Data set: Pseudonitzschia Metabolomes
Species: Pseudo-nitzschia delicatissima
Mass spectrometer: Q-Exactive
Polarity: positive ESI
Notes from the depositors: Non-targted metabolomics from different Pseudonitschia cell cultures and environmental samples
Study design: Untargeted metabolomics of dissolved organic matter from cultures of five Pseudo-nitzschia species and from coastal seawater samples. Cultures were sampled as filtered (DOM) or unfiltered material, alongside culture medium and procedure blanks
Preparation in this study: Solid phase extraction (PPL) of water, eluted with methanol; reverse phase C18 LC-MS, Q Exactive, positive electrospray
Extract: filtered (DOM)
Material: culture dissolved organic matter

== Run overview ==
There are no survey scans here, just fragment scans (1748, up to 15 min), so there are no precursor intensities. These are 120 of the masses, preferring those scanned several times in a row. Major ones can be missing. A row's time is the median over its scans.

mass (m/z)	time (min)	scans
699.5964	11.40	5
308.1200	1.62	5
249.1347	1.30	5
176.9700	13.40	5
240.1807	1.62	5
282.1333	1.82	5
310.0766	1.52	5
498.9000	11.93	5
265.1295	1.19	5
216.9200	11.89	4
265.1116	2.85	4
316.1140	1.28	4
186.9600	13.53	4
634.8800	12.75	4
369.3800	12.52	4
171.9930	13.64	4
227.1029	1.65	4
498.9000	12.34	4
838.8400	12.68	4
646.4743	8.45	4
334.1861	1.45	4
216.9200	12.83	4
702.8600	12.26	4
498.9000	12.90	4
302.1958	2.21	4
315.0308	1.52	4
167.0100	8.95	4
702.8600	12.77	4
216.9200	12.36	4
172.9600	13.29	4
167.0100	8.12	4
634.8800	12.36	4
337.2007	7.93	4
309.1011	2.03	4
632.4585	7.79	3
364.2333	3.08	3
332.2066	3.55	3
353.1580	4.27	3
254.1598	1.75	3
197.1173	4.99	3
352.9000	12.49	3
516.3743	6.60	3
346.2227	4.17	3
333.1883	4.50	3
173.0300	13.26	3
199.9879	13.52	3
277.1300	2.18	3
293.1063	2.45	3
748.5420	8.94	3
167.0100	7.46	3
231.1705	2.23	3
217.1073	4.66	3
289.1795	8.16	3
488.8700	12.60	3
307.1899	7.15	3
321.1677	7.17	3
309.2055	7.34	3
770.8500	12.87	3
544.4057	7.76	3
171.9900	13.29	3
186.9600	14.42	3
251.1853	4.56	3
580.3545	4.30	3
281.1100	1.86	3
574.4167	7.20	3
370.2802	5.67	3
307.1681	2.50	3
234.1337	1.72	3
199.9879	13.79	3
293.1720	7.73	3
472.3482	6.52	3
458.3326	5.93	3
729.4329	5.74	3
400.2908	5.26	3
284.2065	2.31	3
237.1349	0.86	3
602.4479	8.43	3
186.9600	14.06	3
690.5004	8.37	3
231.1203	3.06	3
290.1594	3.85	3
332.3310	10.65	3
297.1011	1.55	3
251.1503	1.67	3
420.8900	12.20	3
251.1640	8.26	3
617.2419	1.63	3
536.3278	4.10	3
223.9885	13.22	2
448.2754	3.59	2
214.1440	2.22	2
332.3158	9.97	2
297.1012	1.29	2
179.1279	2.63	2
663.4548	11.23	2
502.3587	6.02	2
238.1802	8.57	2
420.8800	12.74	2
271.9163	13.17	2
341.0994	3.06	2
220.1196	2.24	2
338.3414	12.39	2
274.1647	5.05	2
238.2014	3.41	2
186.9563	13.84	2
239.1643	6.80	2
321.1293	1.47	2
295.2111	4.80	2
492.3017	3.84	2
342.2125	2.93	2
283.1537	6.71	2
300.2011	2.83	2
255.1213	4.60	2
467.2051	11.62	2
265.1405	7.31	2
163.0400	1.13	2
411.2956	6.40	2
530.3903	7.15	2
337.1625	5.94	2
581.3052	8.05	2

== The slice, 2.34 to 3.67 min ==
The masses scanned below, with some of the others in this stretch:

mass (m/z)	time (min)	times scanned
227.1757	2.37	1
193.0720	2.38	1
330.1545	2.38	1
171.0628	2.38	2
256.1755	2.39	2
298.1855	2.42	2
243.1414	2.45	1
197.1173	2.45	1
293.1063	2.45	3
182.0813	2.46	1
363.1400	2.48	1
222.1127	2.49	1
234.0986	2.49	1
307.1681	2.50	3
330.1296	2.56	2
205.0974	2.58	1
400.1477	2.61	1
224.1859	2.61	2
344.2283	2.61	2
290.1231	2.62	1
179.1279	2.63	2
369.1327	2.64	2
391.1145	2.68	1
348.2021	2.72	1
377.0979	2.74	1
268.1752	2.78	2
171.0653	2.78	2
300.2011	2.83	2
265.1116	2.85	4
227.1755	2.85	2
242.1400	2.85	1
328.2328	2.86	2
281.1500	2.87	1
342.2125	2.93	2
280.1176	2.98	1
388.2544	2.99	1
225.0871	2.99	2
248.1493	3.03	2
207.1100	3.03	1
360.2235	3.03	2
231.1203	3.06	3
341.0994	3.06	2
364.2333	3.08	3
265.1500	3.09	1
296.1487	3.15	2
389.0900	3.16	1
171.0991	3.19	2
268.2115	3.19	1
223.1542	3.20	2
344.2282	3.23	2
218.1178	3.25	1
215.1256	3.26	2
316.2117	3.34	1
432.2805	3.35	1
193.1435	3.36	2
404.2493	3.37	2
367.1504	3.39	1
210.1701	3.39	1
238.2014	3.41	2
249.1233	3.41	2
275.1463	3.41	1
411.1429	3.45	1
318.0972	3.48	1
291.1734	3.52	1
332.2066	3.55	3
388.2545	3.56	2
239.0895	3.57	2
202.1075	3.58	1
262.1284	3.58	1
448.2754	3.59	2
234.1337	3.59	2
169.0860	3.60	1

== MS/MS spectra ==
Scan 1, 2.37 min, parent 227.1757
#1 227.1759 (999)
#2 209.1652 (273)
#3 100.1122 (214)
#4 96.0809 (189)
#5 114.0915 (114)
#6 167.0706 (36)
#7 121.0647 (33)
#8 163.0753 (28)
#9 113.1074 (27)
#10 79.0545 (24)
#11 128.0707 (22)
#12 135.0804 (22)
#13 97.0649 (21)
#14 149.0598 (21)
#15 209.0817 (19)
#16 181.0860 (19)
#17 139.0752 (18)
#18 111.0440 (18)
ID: Ion formula C12H23N2O2+; adduct and structure open. (p = 0.99).
Annotated peaks: 227.1759 precursor; 209.1652 C12H21N2O+ (H2O lost); 139.0752 C8H11O2+ (C4H12N2 lost); 135.0804 C9H11O+; 128.0707 C6H10NO2+ (C6H13N lost); 121.0647 C8H9O+; 114.0915 C6H12NO+; 113.1074 C6H13N2+; 111.0440 C6H7O2+; 100.1122 C6H14N+; 97.0649 C6H9O+; 96.0809 C6H10N+; 79.0545 C6H7+

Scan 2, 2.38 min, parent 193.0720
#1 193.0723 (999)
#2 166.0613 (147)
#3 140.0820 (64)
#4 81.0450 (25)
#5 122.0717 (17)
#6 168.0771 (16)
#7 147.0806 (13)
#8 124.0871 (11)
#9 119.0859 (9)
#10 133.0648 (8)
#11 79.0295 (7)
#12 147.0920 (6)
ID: Ion formula C8H9N4O2+; adduct and structure open. (p = 0.96).
Ranked candidates for C8H8N4O2 [M+H]+: 6,7-dimethyl-1H-pteridine-2,4-dione, Cc1nc2[nH]c(=O)[nH]c(=O)c2nc1C, p=23%; 7,8-dimethylpteridine-2,4-dione, Cc1cnc2c(=O)[nH]c(=O)nc-2n1C, p=16%; 1,6-dimethylpteridine-2,4-dione, Cc1cnc2c(n1)c(=O)[nH]c(=O)n2C, p=3%; Cc1cn(C)c2nc(=O)[nH]c(=O)c-2n1 (in silico), p=3%; other, p=55%
Annotated peaks: 193.0723 precursor; 166.0613 C7H8N3O2+ (HCN lost); 122.0717 C6H8N3+ (C2HNO2 lost); 81.0450 C4H5N2+; 79.0295 C4H3N2+

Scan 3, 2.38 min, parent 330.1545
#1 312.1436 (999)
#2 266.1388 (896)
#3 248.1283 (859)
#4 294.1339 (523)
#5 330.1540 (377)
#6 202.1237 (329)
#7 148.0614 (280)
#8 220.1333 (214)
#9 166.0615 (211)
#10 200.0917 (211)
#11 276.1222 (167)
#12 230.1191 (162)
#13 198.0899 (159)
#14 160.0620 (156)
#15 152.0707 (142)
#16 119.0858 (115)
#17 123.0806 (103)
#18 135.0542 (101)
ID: Ion formula C15H24NO7+; adduct and structure open. (p = 0.98).
Annotated peaks: 330.1540 precursor; 312.1436 C15H22NO6+ (H2O lost); 294.1339 C15H20NO5+ (2 H2O lost); 276.1222 C15H18NO4+ (3 H2O lost); 266.1388 C14H20NO4+ (CH2O2 + H2O lost); 248.1283 C14H18NO3+; 220.1333 C13H18NO2+; 202.1237 C13H16NO+; 200.0917 C9H14NO4+; 152.0707 C8H10NO2+; 148.0614 C5H10NO4+; 123.0806 C8H11O+; 119.0858 C9H11+

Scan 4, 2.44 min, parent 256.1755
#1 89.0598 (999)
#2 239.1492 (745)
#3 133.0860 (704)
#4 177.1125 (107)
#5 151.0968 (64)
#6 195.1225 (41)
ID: Best structure, with high confidence: pentaethylene glycol, OCCOCCOCCOCCOCCO (C10H22O6, [M+NH4]+). (p = 0.91). Class: Organooxygen compounds.
Ranked candidates for C10H22O6 [M+NH4]+: pentaethylene glycol, OCCOCCOCCOCCOCCO, p=91%; other, p=9%
Annotated peaks: 239.1492 C10H23O6+ (NH3 lost); 195.1225 C8H19O5+ (piece *OCCOCCOCCOCCO); 177.1125 C8H17O4+ (piece *CCOCCOCCOCCO); 151.0968 C6H15O4+ (piece *OCCOCCOCCO); 133.0860 C6H13O3+ (piece *CCOCCOCCO); 89.0598 C4H9O2+ (piece *CCOCCO)

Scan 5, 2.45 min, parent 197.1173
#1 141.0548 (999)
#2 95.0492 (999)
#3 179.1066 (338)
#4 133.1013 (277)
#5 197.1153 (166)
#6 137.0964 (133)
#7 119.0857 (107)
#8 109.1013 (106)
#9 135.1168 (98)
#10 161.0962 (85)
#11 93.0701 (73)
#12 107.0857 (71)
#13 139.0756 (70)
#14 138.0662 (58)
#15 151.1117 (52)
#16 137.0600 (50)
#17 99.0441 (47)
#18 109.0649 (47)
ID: Level 3: related to the [M+H]+ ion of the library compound, C=CCc1cc(OC)c(O)cc1C, with +H2O (+18.0106 Da). 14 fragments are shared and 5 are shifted. That gives C11H17O3+. The formula is firmer than the structure.
Annotated peaks: 197.1153 precursor; 179.1066 C11H15O2+ (H2O lost); 161.0962 C11H13O+ (2 H2O lost); 151.1117 C10H15O+ (CH2O2 lost); 141.0548 C7H9O3+ (C4H8 lost); 139.0756 C8H11O2+ (C3H6O lost); 137.0964 C9H13O+ (C2H4O2 lost); 135.1168 C10H15+ (CH2O3 lost); 133.1013 C10H13+ (CH2O2 + H2O lost); 119.0857 C9H11+ (C2H6O3 lost); 109.1013 C8H13+ (C3H4O3 lost); 109.0649 C7H9O+ (C4H8O2 lost); 107.0857 C8H11+ (C3H6O3 lost); 95.0492 C6H7O+; 93.0701 C7H9+

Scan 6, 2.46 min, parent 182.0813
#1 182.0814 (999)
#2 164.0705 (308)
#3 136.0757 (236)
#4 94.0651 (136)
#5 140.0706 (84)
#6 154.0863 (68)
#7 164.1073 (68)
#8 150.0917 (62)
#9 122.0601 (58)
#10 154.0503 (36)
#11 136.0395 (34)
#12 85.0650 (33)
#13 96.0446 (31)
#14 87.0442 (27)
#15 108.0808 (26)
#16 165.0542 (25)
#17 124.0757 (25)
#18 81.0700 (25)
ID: Ion formula C9H12NO3+; adduct and structure open. (p = 0.98).
Annotated peaks: 182.0814 precursor; 165.0542 C9H9O3+ (NH3 lost); 164.0705 C9H10NO2+ (H2O lost); 154.0863 C8H12NO2+ (CO lost); 154.0503 C7H8NO3+ (C2H4 lost); 140.0706 C7H10NO2+ (C2H2O lost); 136.0757 C8H10NO+ (CH2O2 lost); 136.0395 C7H6NO2+ (C2H6O lost); 124.0757 C7H10NO+ (C2H2O2 lost); 122.0601 C7H8NO+ (C2H4O2 lost); 108.0808 C7H10N+ (C2H2O3 lost); 96.0446 C5H6NO+ (C4H6O2 lost); 94.0651 C6H8N+ (C3H4O3 lost); 87.0442 C4H7O2+ (C5H5NO lost); 85.0650 C5H9O+ (C4H3NO2 lost); 81.0700 C6H9+

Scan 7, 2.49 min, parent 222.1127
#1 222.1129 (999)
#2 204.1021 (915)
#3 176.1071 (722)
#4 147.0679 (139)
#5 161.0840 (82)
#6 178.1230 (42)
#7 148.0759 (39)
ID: Likely formula C12H15NO3 ([M+H]+, ion C12H16NO3+). (p = 0.92).
Annotated peaks: 222.1129 precursor; 204.1021 C12H14NO2+ (H2O lost); 178.1230 C11H16NO+ (CO2 lost); 176.1071 C11H14NO+ (CH2O2 lost); 148.0759 C9H10NO+ (C3H6O2 lost); 147.0679 C9H9NO+•

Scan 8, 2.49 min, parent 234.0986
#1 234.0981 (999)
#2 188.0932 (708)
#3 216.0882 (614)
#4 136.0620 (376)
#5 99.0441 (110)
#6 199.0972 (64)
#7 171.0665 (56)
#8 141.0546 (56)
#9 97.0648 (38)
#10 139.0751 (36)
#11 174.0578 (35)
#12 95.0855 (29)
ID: Likely formula C10H11N5O2 ([M+H]+, ion C10H12N5O2+). (p = 0.98).
Ranked candidates for C10H11N5O2 [M+H]+: 2-methyl-4-(7H-purin-6-ylamino)but-2-enoic acid, CC(=CCNc1ncnc2nc[nH]c12)C(=O)O (in silico), p=13%; other, p=87%
Annotated peaks: 234.0981 precursor; 216.0882 C10H10N5O+ (H2O lost); 188.0932 C9H10N5+ (CH2O2 lost); 171.0665 C9H7N4+ (CH5NO2 lost); 136.0620 C5H6N5+ (C5H6O2 lost); 99.0441 C5H7O2+; 97.0648 C6H9O+; 95.0855 C7H11+

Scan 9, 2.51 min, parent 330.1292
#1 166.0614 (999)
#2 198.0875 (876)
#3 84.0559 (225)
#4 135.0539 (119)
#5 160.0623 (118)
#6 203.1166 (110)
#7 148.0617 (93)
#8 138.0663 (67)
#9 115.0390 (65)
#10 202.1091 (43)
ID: Likely formula C13H19N3O7 ([M+H]+, ion C13H20N3O7+). (p = 0.97).
Ranked candidates for C13H19N3O7 [M+H]+: COC(=O)CCC(=O)c1ncn(C2OC(CO)C(O)C2O)c1N (in silico), p=12%; other, p=88%
Annotated peaks: 198.0875 C8H12N3O3+; 166.0614 C7H8N3O2+; 138.0663 C6H8N3O+; 115.0390 C5H7O3+; 84.0559 C3H6N3+

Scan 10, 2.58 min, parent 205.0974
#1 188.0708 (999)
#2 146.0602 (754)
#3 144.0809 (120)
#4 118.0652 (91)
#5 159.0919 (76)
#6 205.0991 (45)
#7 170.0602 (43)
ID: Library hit: Tryptophan; C11H12N2O2; [M+H]+; NC(Cc1c[nH]c2ccccc12)C(=O)O. The isomer O=C(O)CNCc1c[nH]c2ccccc12 fits about as well.
Annotated peaks: 205.0991 precursor; 188.0708 C11H10NO2+ (NH3 lost); 170.0602 C11H8NO+ (H2O + NH3 lost); 159.0919 C10H11N2+ (CH2O2 lost); 146.0602 C9H8NO+ (C2H5NO lost); 144.0809 C10H10N+ (CH3NO2 lost); 118.0652 C8H8N+ (C3H5NO2 lost)

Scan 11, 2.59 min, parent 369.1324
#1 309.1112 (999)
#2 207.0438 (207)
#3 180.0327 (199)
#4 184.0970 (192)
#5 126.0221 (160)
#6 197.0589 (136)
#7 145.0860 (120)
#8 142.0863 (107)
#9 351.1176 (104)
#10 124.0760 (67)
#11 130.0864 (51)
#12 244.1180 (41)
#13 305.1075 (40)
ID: Likely formula C13H24N2O8S ([M+H]+, ion C13H25N2O8S+). (p = 0.94). Class: Carboxylic acids and derivatives.
Ranked candidates for C13H24N2O8S [M+H]+: CC(=O)OCC(C)(C)C(O)C(=O)NCCC(=O)NCCS(=O)(=O)O (in silico), p=22%; other, p=78%
Annotated peaks: 309.1112 C11H21N2O6S+ (C2H4O2 lost); 244.1180 C11H18NO5+; 207.0438 C6H11N2O4S+; 184.0970 C9H14NO3+; 180.0327 C5H10NO4S+; 145.0860 C7H13O3+; 142.0863 C7H12NO2+; 130.0864 C6H12NO2+; 126.0221 C2H8NO3S+; 124.0760 C7H10NO+

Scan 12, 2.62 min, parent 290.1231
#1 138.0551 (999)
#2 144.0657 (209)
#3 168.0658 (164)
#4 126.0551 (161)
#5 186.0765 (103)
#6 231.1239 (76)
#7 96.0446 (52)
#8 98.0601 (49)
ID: Ion formula C12H20NO7+; adduct and structure open. (p = 1.00). Class: Organooxygen compounds.
Annotated peaks: 231.1239 C11H19O5+ (CHNO2 lost); 186.0765 C8H12NO4+; 168.0658 C8H10NO3+; 144.0657 C6H10NO3+; 138.0551 C7H8NO2+; 126.0551 C6H8NO2+; 98.0601 C5H8NO+; 96.0446 C5H6NO+

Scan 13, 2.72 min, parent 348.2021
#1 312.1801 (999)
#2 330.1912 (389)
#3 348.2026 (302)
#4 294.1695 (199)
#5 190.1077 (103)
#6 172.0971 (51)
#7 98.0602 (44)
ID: Likely formula C16H29NO7 ([M+H]+, ion C16H30NO7+). (p = 0.92).
Annotated peaks: 348.2026 precursor; 330.1912 C16H28NO6+ (H2O lost); 312.1801 C16H26NO5+ (2 H2O lost); 294.1695 C16H24NO4+ (3 H2O lost); 190.1077 C8H16NO4+; 172.0971 C8H14NO3+; 98.0602 C5H8NO+

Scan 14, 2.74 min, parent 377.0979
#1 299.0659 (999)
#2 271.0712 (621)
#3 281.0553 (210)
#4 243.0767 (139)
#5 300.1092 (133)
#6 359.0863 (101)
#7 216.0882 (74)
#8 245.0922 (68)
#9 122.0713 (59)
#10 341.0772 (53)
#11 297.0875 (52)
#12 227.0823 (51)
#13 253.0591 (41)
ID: Ion C17H17N2O8+; neutral C17H16N2O8, RDBE 11; structure open.
Annotated peaks: 359.0863 C17H15N2O7+ (H2O lost); 341.0772 C17H13N2O6+ (2 H2O lost); 299.0659 C15H11N2O5+ (C2H6O3 lost); 297.0875 C16H13N2O4+ (CH4O4 lost); 281.0553 C15H9N2O4+; 271.0712 C14H11N2O4+; 245.0922 C13H13N2O3+; 243.0767 C13H11N2O3+; 227.0823 C13H11N2O2+

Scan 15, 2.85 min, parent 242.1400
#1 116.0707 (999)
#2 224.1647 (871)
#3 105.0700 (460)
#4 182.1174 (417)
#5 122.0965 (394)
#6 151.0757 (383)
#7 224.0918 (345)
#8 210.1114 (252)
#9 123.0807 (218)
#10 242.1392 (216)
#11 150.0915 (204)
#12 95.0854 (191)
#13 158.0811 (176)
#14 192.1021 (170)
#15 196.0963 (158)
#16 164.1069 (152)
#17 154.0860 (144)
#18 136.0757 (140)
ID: Ion formula C12H20NO4+; adduct and structure open. (p = 0.91).
Annotated peaks: 242.1392 precursor; 196.0963 C10H14NO3+ (C2H6O lost); 192.1021 C11H14NO2+; 182.1174 C10H16NO2+ (C2H4O2 lost); 164.1069 C10H14NO+ (C2H6O3 lost); 158.0811 C7H12NO3+ (C5H8O lost); 154.0860 C8H12NO2+ (C4H8O2 lost); 151.0757 C9H11O2+ (C3H9NO2 lost); 150.0915 C9H12NO+ (C3H8O3 lost); 136.0757 C8H10NO+; 123.0807 C8H11O+; 122.0965 C8H12N+; 116.0707 C5H10NO2+; 105.0700 C8H9+; 95.0854 C7H11+

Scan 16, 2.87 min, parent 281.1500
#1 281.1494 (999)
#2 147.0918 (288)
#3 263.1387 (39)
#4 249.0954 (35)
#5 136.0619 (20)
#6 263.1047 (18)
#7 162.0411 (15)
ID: Likely formula C14H20N2O4 ([M+H]+, ion C14H21N2O4+). (p = 0.73).
Ranked candidates for C14H20N2O4 [M+H]+: Cc1cc2ncn(CC(O)C(O)C(O)CO)c2cc1C (in silico), p=19%; other, p=81%
Annotated peaks: 281.1494 precursor; 263.1387 C14H19N2O3+ (H2O lost); 147.0918 C9H11N2+

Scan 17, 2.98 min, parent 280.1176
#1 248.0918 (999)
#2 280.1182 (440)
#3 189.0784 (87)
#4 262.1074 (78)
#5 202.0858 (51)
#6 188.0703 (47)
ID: Ion formula C14H18NO5+; adduct and structure open. (p = 1.00).
Annotated peaks: 280.1182 precursor; 262.1074 C14H16NO4+ (H2O lost); 248.0918 C13H14NO4+ (CH4O lost); 202.0858 C12H12NO2+ (C2H6O3 lost); 188.0703 C11H10NO2+ (C3H8O3 lost)

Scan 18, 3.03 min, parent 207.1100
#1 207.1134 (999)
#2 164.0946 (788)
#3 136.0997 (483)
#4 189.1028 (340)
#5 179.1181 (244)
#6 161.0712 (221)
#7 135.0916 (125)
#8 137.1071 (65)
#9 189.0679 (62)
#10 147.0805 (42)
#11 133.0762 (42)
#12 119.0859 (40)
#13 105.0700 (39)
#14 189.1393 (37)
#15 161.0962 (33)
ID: Likely formula C11H14N2O2 ([M+H]+, ion C11H15N2O2+). (p = 0.85).
Annotated peaks: 207.1134 precursor; 189.1028 C11H13N2O+ (H2O lost); 179.1181 C10H15N2O+ (CO lost); 164.0946 C9H12N2O+•; 161.0712 C9H9N2O+ (C2H6O lost); 147.0805 C10H11O+ (CH4N2O lost); 137.1071 C8H13N2+ (C3H2O2 lost); 136.0997 C8H12N2+•; 135.0916 C8H11N2+ (C3H4O2 lost); 133.0762 C8H9N2+ (C3H6O2 lost); 119.0859 C9H11+ (C2H4N2O2 lost); 105.0700 C8H9+

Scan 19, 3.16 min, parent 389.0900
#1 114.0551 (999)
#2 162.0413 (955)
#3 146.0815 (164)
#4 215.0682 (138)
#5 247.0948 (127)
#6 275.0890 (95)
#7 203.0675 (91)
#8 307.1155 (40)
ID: By mass alone: 162.0413 C6H4N5O+, 146.0815 C6H12NO3+, 114.0551 C5H8NO2+. No confident formula. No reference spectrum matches.

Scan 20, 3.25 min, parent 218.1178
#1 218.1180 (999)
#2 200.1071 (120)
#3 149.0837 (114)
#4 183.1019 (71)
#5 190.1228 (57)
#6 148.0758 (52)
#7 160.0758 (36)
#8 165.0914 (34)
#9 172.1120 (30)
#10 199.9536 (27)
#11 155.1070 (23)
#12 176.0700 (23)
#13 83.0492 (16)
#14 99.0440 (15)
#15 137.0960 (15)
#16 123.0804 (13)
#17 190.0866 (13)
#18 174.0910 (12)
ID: Ion formula C13H16NO2+; adduct and structure open. (p = 0.99).
Annotated peaks: 218.1180 precursor; 200.1071 C13H14NO+ (H2O lost); 190.1228 C12H16NO+ (CO lost); 190.0866 C11H12NO2+ (C2H4 lost); 176.0700 C10H10NO2+ (C3H6 lost); 174.0910 C11H12NO+ (C2H4O lost); 172.1120 C12H14N+ (CH2O2 lost); 165.0914 C10H13O2+ (C3H3N lost); 160.0758 C10H10NO+ (C3H6O lost); 149.0837 C9H11NO+•; 148.0758 C9H10NO+ (C4H6O lost); 137.0960 C9H13O+ (C4H3NO lost); 123.0804 C8H11O+ (C5H5NO lost); 99.0440 C5H7O2+; 83.0492 C5H7O+

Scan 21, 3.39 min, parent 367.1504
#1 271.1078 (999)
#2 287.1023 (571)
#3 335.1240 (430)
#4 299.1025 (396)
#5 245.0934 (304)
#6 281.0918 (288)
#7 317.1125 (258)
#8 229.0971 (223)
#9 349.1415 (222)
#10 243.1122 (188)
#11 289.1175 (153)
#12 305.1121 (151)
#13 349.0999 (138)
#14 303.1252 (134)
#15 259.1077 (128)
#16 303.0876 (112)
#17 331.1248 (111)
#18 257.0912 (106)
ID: Likely formula C17H22N2O7 ([M+H]+, ion C17H23N2O7+). (p = 0.95).
Annotated peaks: 335.1240 C16H19N2O6+ (CH4O lost); 317.1125 C16H17N2O5+; 303.0876 C16H15O6+; 299.1025 C16H15N2O4+; 289.1175 C15H17N2O4+ (C2H6O3 lost); 287.1023 C15H15N2O4+; 281.0918 C16H13N2O3+; 271.1078 C15H15N2O3+; 259.1077 C14H15N2O3+; 245.0934 C13H13N2O3+; 243.1122 C14H15N2O2+; 229.0971 C13H13N2O2+

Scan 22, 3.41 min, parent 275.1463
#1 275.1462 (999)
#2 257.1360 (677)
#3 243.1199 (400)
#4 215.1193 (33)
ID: Ion formula probably C11H24NaO6+. (p = 0.73).
Annotated peaks: 275.1462 precursor; 257.1360 C11H22NaO5+ (H2O lost); 243.1199 C10H20NaO5+ (CH4O lost)

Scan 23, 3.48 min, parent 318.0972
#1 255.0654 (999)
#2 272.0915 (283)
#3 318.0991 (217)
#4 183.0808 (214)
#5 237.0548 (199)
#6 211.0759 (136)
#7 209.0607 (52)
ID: Ion formula C16H16NO6+; adduct and structure open. (p = 1.00).
Annotated peaks: 318.0991 precursor; 272.0915 C15H14NO4+ (CH2O2 lost); 255.0654 C15H11O4+ (CH5NO2 lost); 237.0548 C15H9O3+; 211.0759 C14H11O2+; 209.0607 C14H9O2+; 183.0808 C13H11O+

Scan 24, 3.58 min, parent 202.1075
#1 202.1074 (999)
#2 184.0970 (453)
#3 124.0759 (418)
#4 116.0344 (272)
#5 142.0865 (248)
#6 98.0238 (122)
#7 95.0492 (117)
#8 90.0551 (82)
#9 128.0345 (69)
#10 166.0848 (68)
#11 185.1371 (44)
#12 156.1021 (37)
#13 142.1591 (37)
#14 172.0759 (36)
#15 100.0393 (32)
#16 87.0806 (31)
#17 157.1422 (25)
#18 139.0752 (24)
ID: Ion formula C9H16NO4+; adduct and structure open. (p = 1.00).
Annotated peaks: 202.1074 precursor; 184.0970 C9H14NO3+ (H2O lost); 156.1021 C8H14NO2+ (CH2O2 lost); 142.0865 C7H12NO2+ (C2H4O2 lost); 139.0752 C8H11O2+ (CH5NO2 lost); 128.0345 C5H6NO3+ (C4H10O lost); 124.0759 C7H10NO+ (C2H6O3 lost); 116.0344 C4H6NO3+ (C5H10O lost); 100.0393 C4H6NO2+; 98.0238 C4H4NO2+; 95.0492 C6H7O+; 90.0551 C3H8NO2+; 87.0806 C5H11O+

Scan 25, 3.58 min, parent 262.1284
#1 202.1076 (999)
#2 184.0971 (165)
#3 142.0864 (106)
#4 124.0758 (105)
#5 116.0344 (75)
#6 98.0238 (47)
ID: Likely formula C11H19NO6 ([M+H]+, ion C11H20NO6+). (p = 0.99).
Ranked candidates for C11H19NO6 [M+H]+: CC(=O)OCC(C)(C)C(O)C(=O)NCCC(=O)O (in silico), p=12%; CC(=O)OC(=O)CCNC(=O)C(O)C(C)(C)CO, p=5%; other, p=83%
Annotated peaks: 202.1076 C9H16NO4+ (C2H4O2 lost); 184.0971 C9H14NO3+ (C2H6O3 lost); 142.0864 C7H12NO2+; 124.0758 C7H10NO+; 116.0344 C4H6NO3+; 98.0238 C4H4NO2+

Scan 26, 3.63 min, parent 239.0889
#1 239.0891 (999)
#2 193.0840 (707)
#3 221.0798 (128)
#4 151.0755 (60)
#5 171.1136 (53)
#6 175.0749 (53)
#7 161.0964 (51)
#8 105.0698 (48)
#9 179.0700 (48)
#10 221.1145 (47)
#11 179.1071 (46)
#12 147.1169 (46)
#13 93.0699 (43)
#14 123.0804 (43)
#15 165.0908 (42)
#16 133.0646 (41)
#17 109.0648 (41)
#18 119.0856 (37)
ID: Likely formula C10H16O5 ([M+Na]+, ion C10H16NaO5+). (p = 0.91).
Annotated peaks: 239.0891 precursor; 193.0840 C9H14NaO3+ (CH2O2 lost); 179.0700 C10H11O3+; 165.0908 C10H13O2+; 151.0755 C9H11O2+; 133.0646 C9H9O+; 123.0804 C8H11O+; 119.0856 C9H11+; 109.0648 C7H9O+; 105.0698 C8H9+; 93.0699 C7H9+

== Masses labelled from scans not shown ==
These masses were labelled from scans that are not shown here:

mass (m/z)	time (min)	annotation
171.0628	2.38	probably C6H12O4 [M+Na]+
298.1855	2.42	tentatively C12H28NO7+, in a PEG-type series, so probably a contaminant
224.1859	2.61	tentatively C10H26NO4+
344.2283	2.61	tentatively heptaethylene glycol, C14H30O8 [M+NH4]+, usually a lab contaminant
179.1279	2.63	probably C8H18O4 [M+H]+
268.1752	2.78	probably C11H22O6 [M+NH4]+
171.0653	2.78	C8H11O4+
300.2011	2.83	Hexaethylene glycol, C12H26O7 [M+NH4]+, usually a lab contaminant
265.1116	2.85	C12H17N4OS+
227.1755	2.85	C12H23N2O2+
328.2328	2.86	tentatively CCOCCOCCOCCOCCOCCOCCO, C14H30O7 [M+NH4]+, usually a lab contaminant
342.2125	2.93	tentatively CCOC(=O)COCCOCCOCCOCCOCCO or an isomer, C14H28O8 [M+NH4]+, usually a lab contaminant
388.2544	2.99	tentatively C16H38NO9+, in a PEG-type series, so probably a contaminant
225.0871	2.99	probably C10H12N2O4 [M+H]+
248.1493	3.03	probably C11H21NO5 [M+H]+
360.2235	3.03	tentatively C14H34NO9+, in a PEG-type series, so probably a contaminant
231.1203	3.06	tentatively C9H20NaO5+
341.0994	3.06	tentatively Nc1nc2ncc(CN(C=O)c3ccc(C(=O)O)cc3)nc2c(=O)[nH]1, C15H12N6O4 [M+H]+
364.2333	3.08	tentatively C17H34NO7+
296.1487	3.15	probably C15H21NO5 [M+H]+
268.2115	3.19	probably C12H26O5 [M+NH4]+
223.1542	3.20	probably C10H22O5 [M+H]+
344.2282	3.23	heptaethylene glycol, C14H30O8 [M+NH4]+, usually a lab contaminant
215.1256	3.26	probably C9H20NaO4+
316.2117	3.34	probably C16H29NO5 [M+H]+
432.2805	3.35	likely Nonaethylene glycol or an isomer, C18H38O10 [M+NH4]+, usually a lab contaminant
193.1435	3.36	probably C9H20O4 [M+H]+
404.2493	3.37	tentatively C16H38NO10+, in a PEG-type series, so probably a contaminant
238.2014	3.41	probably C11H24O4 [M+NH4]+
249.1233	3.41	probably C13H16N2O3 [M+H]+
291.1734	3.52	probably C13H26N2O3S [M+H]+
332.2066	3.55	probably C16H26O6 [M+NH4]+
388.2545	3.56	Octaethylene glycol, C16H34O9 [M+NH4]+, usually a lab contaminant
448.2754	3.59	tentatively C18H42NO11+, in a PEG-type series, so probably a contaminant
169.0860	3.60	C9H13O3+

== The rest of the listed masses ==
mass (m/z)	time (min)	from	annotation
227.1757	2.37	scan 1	C12H23N2O2+
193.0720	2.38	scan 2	C8H9N4O2+
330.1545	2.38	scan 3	C15H24NO7+
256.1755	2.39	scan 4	pentaethylene glycol, C10H22O6 [M+NH4]+, usually a lab contaminant
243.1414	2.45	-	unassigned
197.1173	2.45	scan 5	C11H17O3+
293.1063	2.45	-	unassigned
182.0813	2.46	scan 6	C9H12NO3+
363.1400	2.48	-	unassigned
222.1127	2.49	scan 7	probably C12H15NO3 [M+H]+
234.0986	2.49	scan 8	probably C10H11N5O2 [M+H]+
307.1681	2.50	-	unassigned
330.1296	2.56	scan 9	probably C13H19N3O7 [M+H]+
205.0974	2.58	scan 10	putatively Tryptophan or an isomer, C11H12N2O2 [M+H]+
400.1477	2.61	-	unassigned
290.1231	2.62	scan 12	C12H20NO7+
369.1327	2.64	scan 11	probably C13H24N2O8S [M+H]+
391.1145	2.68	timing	probably [M+Na]+ of the molecule that gives 369.1327 (C13H24N2O8S)
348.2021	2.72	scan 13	probably C16H29NO7 [M+H]+
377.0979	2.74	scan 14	C17H17N2O8+
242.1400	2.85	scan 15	C12H20NO4+
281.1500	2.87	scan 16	probably C14H20N2O4 [M+H]+
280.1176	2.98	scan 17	C14H18NO5+
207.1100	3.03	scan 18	probably C11H14N2O2 [M+H]+
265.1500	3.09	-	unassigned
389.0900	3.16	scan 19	unassigned
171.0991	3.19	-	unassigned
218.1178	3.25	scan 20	C13H16NO2+
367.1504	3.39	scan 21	probably C17H22N2O7 [M+H]+
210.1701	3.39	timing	probably [M+NH4]+ of the molecule that gives 193.1435 (C9H20O4)
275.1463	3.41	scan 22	tentatively C11H24NaO6+
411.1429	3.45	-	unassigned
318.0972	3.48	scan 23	C16H16NO6+
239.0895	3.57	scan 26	probably C10H16O5 [M+Na]+
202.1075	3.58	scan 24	C9H16NO4+
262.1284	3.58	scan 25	probably C11H19NO6 [M+H]+
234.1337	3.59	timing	probably [M+NH4]+ of the molecule that gives 239.0895 (C10H16O5)

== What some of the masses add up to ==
- At 2.64 min, 2 masses probably come from one molecule, C13H24N2O8S: 369.1327 [M+H]+ and 391.1145 [M+Na]+.
- At 3.36 min, 2 masses probably come from one molecule, C9H20O4: 193.1435 [M+H]+ and 210.1701 [M+NH4]+.
- At 3.57 min, 2 masses probably come from one molecule, C10H16O5: 239.0895 [M+Na]+ and 234.1337 [M+NH4]+.